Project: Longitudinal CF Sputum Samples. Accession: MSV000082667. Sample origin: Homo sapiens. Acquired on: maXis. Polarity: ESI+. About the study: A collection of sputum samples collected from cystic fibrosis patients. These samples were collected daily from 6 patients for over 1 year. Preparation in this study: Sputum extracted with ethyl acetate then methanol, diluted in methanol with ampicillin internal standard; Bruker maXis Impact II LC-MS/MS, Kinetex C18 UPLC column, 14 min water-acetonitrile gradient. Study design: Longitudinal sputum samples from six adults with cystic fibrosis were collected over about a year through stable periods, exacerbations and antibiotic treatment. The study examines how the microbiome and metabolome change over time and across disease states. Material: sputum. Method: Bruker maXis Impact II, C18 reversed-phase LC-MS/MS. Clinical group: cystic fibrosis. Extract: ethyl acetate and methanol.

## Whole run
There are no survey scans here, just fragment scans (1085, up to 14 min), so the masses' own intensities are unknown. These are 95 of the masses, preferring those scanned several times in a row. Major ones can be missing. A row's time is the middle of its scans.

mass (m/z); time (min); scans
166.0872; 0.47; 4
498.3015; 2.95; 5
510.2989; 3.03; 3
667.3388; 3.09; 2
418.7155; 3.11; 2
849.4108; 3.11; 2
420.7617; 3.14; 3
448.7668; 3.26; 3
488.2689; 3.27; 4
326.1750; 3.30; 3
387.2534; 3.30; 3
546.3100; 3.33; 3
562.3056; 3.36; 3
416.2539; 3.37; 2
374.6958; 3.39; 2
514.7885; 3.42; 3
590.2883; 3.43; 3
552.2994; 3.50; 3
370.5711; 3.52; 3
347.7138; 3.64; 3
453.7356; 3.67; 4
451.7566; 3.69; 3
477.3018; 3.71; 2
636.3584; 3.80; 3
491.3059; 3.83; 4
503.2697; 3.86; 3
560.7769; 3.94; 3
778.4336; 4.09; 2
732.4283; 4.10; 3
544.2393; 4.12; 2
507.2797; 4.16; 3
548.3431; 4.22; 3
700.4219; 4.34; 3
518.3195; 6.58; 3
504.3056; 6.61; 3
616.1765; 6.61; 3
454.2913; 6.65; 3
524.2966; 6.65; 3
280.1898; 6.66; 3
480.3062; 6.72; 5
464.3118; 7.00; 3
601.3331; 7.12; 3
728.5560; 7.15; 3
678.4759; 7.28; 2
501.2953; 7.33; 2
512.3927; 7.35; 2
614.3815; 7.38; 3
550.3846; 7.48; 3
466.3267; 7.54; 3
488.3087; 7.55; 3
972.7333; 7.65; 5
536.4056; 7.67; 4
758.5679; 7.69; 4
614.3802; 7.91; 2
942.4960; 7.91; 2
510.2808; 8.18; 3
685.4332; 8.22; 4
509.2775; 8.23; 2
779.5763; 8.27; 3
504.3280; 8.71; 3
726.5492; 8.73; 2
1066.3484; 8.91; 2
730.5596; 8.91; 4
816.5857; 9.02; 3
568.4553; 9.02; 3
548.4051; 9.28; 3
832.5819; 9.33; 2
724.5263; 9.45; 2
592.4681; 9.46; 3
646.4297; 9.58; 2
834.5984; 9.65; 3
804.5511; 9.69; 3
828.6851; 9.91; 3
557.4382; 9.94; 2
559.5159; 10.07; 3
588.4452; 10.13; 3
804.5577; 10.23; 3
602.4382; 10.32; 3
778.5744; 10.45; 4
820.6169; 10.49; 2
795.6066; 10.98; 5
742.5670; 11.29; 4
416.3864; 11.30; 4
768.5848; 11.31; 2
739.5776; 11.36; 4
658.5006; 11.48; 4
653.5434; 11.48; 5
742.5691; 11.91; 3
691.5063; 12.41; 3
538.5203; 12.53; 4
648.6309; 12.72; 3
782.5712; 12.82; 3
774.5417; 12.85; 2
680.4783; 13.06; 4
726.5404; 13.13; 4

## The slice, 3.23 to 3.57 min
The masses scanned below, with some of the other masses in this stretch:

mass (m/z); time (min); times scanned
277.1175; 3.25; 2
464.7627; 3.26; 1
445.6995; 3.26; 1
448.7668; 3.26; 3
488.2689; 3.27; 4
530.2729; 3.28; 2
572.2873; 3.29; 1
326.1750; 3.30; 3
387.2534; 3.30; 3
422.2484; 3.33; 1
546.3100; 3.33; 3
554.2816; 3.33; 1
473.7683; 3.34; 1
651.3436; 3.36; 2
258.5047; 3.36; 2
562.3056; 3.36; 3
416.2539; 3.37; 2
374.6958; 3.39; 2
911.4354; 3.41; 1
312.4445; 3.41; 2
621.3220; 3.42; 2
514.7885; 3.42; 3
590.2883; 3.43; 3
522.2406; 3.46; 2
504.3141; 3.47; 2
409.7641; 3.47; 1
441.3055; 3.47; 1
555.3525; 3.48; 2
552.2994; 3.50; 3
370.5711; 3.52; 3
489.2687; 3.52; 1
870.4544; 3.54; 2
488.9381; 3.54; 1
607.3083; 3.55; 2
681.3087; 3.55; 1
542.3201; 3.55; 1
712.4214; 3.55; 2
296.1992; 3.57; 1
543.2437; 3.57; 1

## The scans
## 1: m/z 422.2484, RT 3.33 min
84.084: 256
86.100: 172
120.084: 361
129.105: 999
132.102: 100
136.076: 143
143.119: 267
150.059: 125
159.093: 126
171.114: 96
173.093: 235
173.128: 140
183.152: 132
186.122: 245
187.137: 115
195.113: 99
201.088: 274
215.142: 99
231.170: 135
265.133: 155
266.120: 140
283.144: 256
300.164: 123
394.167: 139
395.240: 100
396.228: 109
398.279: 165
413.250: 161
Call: Ion formula probably C18H36N3O8+. This spectrum alone may not be enough to confirm it. Some main peaks are unassigned, so the spectrum may be mixed.

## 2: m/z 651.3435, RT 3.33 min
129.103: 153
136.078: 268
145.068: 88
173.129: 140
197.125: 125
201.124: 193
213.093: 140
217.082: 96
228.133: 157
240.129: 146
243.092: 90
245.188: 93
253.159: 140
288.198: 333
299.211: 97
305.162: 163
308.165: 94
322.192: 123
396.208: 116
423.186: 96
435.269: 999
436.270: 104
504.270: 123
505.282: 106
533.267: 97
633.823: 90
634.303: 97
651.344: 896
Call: Ion C29H47N8O9+, likely [M+H]+ of C29H46N8O9; structure open. This scan alone may not settle the call. (p = 0.78).
Peaks: 129.103 = C6H13N2O+; 173.129 = C8H17N2O2+; 201.124 = C9H17N2O3+; 228.133 = C10H18N3O3+; 240.129 = C6H18N5O5+; 253.159 = C18H21O+; 299.211 = C19H27N2O+; 322.192 = C20H24N3O+; 423.186 = C19H27N4O7+; 651.344 = precursor

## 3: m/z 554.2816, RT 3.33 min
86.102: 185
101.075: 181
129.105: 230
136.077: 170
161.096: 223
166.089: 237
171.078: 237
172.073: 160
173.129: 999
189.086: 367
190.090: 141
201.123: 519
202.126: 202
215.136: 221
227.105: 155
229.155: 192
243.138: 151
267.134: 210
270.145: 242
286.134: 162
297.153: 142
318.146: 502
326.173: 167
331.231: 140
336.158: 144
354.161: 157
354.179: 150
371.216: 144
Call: Ion formula probably C25H40N5O9+. This scan alone may not settle the call. (p = 0.75).
Peaks: 161.096 = C11H13O+; 173.129 = C8H17N2O2+; 189.086 = C7H13N2O4+; 201.123 = C9H17N2O3+; 227.105 = C15H15O2+; 229.155 = C11H21N2O3+; 243.138 = C16H19O2+; 267.134 = C13H19N2O4+; 270.145 = C12H20N3O4+; 318.146 = C16H20N3O4+; 326.173 = C20H24NO3+; 331.231 = C15H31N4O4+; 354.161 = C11H24N5O8+; 371.216 = C18H31N2O6+
Candidates for C25H39N5O9 [M+H]+, with the chance of each: 4% CC(C)CC(NC(=O)C(NC(=O)C(Cc1ccc(O)cc1)NC(=O)C(N)CO)C(C)O)C(=O)NC(C)C(=O)O; 4% CC(C)C(NC(=O)C(NC(=O)C(N)CO)C(C)O)C(=O)NC(C(=O)NC(Cc1ccccc1)C(=O)O)C(C)O (in silico); 3% CC(C)CC(NC(=O)C(CO)NC(=O)C(N)Cc1ccccc1)C(=O)NC(CO)C(=O)NC(C(=O)O)C(C)O; 89% not listed

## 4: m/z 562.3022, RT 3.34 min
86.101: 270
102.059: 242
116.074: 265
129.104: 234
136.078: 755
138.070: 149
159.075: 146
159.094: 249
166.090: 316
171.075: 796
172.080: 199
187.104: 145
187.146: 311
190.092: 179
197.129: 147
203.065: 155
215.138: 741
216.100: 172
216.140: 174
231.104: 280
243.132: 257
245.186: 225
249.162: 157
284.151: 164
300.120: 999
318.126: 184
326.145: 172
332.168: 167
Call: Ion formula probably C24H44N5O10+. This scan alone may not settle the call. (p = 0.63).
Peaks: 171.075 = C7H11N2O3+; 190.092 = C5H12N5O3+; 197.129 = C10H17N2O2+; 203.065 = C7H11N2O5+; 215.138 = C10H19N2O3+; 245.186 = C12H25N2O3+; 249.162 = C19H21+

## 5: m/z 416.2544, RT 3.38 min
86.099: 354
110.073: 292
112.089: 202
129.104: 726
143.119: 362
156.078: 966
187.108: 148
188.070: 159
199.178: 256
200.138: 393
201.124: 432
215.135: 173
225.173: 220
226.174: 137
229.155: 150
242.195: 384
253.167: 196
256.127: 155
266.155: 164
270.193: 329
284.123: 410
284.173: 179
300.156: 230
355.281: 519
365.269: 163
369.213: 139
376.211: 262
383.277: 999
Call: Low-mass fragments fit 143.119 C7H15N2O+.

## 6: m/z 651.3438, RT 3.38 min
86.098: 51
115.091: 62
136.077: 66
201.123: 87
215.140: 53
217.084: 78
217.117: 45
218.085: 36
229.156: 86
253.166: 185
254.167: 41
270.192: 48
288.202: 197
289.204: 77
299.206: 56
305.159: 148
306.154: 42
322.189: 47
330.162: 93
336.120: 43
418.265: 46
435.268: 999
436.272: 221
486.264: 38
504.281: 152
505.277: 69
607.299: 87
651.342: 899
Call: Ion C29H47N8O9+, likely [M+H]+ of C29H46N8O9; structure open. (p = 0.80).
Peaks: 201.123 = C9H17N2O3+; 217.117 = C9H17N2O4+; 270.192 = C12H24N5O2+; 288.202 = C12H26N5O3+; 299.206 = C14H27N4O3+; 418.265 = C18H36N5O6+; 504.281 = C25H38N5O6+; 651.342 = precursor

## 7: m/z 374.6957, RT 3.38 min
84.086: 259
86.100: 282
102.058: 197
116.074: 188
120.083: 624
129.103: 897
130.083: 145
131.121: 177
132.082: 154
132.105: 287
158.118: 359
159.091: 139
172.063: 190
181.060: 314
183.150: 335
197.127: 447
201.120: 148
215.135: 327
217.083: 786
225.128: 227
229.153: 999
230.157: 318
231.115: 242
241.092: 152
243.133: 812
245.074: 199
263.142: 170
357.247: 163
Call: Low-mass fragments fit 158.118 C8H16NO2+.

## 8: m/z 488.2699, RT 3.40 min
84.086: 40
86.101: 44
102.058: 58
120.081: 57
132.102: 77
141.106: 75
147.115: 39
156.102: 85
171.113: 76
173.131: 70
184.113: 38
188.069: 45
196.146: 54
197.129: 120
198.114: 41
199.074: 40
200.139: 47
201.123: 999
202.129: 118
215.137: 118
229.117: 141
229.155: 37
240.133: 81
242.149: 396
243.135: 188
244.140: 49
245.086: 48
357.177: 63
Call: Ion C21H38N5O8+, likely [M+H]+ of C21H37N5O8; structure open. (p = 0.89).
Peaks: 120.081 = C8H10N+; 132.102 = C6H14NO2+; 156.102 = C8H14NO2+; 171.113 = C8H15N2O2+; 173.131 = C13H17+; 197.129 = C10H17N2O2+; 199.074 = C13H11O2+; 200.139 = C9H18N3O2+; 201.123 = C9H17N2O3+; 229.117 = C10H17N2O4+; 240.133 = C11H18N3O3+; 242.149 = C11H20N3O3+; 245.086 = C8H13N4O5+

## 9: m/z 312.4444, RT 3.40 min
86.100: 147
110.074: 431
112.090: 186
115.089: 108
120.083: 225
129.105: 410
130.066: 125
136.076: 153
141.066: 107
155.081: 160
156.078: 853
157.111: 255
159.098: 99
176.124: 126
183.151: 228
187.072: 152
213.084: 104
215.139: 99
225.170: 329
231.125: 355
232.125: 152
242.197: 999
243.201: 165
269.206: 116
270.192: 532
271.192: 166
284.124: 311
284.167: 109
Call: No annotation.

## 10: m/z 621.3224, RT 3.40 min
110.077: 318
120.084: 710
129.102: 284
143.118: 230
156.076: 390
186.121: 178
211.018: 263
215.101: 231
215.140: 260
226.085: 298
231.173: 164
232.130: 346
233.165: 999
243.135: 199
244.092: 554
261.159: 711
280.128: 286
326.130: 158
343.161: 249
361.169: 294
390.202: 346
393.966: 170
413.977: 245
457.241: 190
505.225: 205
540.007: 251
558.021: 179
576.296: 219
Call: Ion formula probably C29H45N6O9+. (p = 0.52).
Peaks: 129.102 = C6H13N2O+; 143.118 = C7H15N2O+; 156.076 = C6H10N3O2+; 215.101 = C9H15N2O4+; 226.085 = C14H12NO2+; 231.173 = C16H23O+; 232.130 = C9H18N3O4+; 233.165 = C14H21N2O+; 244.092 = C9H14N3O5+; 261.159 = C15H21N2O2+; 280.128 = C13H18N3O4+; 343.161 = C14H23N4O6+; 390.202 = C20H28N3O5+; 505.225 = C24H33N4O8+
Candidates for C29H44N6O9 [M+H]+, with the chance of each: 8% CC(C)CC(NC(=O)C(NC(=O)C(N)CCC(=O)O)C(C)C)C(=O)NC(Cc1ccccc1)C(=O)NC(CC(N)=O)C(=O)O; 5% CC(C)CC(NC(=O)C(N)Cc1ccccc1)C(=O)NC(CC(=O)O)C(=O)NC(CCC(N)=O)C(=O)NC(C(=O)O)C(C)C; 87% not listed

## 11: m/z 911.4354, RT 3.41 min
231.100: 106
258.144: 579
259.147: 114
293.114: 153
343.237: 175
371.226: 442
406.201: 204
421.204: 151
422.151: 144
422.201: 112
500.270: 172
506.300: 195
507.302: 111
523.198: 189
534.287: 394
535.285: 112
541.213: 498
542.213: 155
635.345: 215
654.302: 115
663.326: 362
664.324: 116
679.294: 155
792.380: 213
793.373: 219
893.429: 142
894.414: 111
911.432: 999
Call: Mass differences fit NH3 to 894.414, H2O to 893.429.

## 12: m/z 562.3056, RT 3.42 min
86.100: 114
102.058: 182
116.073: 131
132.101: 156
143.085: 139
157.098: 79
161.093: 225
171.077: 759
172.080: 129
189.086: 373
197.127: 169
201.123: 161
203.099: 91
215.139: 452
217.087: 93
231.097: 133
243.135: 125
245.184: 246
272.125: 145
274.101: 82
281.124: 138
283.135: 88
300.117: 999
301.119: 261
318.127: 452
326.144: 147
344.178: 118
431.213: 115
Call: Ion formula probably C24H44N5O10+. (p = 0.72).
Peaks: 132.101 = C6H14NO2+; 143.085 = C11H11+; 161.093 = C6H13N2O3+; 171.077 = C7H11N2O3+; 189.086 = C7H13N2O4+; 197.127 = C10H17N2O2+; 201.123 = C9H17N2O3+; 215.139 = C10H19N2O3+; 217.087 = C13H13O3+; 231.097 = C9H15N2O5+; 243.135 = C11H19N2O4+; 245.184 = C12H25N2O3+; 274.101 = C10H16N3O6+; 300.117 = C12H18N3O6+

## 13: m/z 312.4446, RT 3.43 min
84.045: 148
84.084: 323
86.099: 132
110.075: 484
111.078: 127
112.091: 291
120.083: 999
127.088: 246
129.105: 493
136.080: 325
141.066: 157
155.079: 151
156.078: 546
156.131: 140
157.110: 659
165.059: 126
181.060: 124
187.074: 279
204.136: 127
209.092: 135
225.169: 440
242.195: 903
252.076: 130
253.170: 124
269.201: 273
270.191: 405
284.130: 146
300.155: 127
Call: Low-mass fragments fit 84.045 C4H6NO+.

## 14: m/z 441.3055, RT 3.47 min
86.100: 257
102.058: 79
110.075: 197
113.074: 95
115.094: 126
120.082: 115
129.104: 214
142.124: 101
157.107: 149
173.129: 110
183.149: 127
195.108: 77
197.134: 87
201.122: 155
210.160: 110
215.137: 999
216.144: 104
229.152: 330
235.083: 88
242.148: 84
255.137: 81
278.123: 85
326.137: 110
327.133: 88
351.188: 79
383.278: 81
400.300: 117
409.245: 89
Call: Ion formula probably C22H41N4O5+. This scan alone may not settle the call. (p = 0.72).
Peaks: 157.107 = C6H13N4O+; 173.129 = C8H17N2O2+; 183.149 = C10H19N2O+; 195.108 = C5H15N4O4+; 201.122 = C9H17N2O3+; 210.160 = C11H20N3O+; 215.137 = C10H19N2O3+; 229.152 = C11H21N2O3+; 235.083 = C10H11N4O3+; 242.148 = C11H20N3O3+

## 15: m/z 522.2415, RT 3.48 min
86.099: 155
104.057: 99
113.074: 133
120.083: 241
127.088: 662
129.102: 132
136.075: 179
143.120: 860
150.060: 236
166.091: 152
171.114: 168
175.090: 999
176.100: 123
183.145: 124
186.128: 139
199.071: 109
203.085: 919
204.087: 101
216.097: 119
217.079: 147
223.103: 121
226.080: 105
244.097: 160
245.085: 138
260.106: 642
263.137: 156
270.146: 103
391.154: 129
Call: Ion formula probably C21H40N5O6S2+. (p = 0.69).
Peaks: 120.083 = C5H14NS+; 129.102 = C6H13N2O+; 136.075 = C8H10NO+; 175.090 = C7H15N2OS+; 186.128 = C13H16N+; 199.071 = C8H11N2O4+; 216.097 = C8H14N3O4+; 217.079 = C12H13N2S+

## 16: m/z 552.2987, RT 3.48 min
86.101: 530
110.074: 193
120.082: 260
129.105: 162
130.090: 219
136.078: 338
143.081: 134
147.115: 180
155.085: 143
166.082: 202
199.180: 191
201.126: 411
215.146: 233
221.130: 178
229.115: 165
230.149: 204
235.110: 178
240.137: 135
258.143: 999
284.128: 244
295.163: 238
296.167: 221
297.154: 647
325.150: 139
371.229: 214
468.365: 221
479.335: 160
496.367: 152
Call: Ion formula probably C26H42N5O8+. This scan alone may not settle the call. (p = 0.72).
Peaks: 143.081 = C6H11N2O2+; 147.115 = C11H15+; 155.085 = C12H11+; 166.082 = C4H12N3O4+; 199.180 = C11H23N2O+; 221.130 = C12H17N2O2+; 229.115 = C5H17N4O6+; 230.149 = C10H20N3O3+; 240.137 = C16H18NO+; 258.143 = C11H20N3O4+; 284.128 = C17H18NO3+; 325.150 = C14H21N4O5+

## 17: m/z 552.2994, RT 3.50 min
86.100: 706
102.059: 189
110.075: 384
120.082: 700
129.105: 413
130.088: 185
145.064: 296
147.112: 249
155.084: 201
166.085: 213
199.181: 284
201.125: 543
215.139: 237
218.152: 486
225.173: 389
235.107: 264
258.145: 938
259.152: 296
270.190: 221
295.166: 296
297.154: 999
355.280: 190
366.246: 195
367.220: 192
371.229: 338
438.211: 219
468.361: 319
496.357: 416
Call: Ion formula probably C26H42N5O8+. This scan alone may not settle the call. (p = 0.76).
Peaks: 145.064 = C10H9O+; 147.112 = C6H15N2O2+; 155.084 = C12H11+; 166.085 = C9H12NO2+; 199.181 = C11H23N2O+; 201.125 = C9H17N2O3+; 215.139 = C10H19N2O3+; 235.107 = C12H15N2O3+; 258.145 = C11H20N3O4+; 259.152 = C13H23O5+; 270.190 = C12H24N5O2+; 295.166 = C15H23N2O4+; 366.246 = C17H36NO7+; 371.229 = C17H31N4O5+

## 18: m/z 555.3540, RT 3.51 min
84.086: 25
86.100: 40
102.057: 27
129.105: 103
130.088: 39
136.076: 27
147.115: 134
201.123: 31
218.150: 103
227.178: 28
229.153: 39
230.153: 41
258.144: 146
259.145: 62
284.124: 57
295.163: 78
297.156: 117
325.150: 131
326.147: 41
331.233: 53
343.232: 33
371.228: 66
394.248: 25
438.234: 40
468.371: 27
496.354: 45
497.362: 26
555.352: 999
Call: Low-mass fragments fit 136.076 C8H10NO+. Commonly read as 136.076 (tyrosine immonium), though other structures fit.

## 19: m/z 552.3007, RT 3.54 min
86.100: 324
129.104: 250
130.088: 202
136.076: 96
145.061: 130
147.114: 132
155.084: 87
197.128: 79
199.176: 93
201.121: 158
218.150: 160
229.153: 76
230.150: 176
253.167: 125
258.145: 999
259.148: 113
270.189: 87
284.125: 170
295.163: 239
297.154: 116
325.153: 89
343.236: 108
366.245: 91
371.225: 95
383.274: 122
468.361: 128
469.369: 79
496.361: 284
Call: Ion formula probably C26H42N5O8+. (p = 0.56).
Peaks: 136.076 = C8H10NO+; 145.061 = C5H9N2O3+; 197.128 = C10H17N2O2+; 218.150 = C9H20N3O3+; 229.153 = C11H21N2O3+; 230.150 = C10H20N3O3+; 258.145 = C11H20N3O4+; 270.189 = C12H24N5O2+; 343.236 = C21H31N2O2+; 366.245 = C17H36NO7+

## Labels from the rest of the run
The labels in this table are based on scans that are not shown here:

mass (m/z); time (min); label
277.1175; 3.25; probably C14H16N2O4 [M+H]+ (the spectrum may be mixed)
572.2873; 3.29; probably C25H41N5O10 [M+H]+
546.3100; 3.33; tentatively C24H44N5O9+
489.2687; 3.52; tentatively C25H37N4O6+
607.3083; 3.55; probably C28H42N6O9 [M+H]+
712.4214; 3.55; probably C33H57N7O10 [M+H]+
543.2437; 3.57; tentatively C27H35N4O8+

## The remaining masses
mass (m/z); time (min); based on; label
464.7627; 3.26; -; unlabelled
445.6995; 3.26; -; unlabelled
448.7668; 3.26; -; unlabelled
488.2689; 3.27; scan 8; probably C21H37N5O8 [M+H]+
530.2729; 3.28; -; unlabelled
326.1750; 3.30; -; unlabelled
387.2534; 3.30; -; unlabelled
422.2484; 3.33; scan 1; tentatively C18H36N3O8+ (the spectrum may be mixed)
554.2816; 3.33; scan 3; tentatively C25H40N5O9+
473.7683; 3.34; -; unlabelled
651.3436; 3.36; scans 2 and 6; probably C29H46N8O9 [M+H]+
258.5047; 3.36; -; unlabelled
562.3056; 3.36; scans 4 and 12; tentatively C24H44N5O10+
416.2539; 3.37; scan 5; unlabelled
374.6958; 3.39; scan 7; unlabelled
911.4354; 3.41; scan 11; unlabelled
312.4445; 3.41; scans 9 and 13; unlabelled
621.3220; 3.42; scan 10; tentatively C29H45N6O9+
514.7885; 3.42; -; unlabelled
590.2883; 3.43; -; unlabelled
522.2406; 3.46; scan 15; tentatively C21H40N5O6S2+
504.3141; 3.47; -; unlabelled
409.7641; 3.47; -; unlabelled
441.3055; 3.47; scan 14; tentatively C22H41N4O5+
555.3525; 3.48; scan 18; unlabelled
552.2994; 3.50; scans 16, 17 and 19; tentatively C26H42N5O8+
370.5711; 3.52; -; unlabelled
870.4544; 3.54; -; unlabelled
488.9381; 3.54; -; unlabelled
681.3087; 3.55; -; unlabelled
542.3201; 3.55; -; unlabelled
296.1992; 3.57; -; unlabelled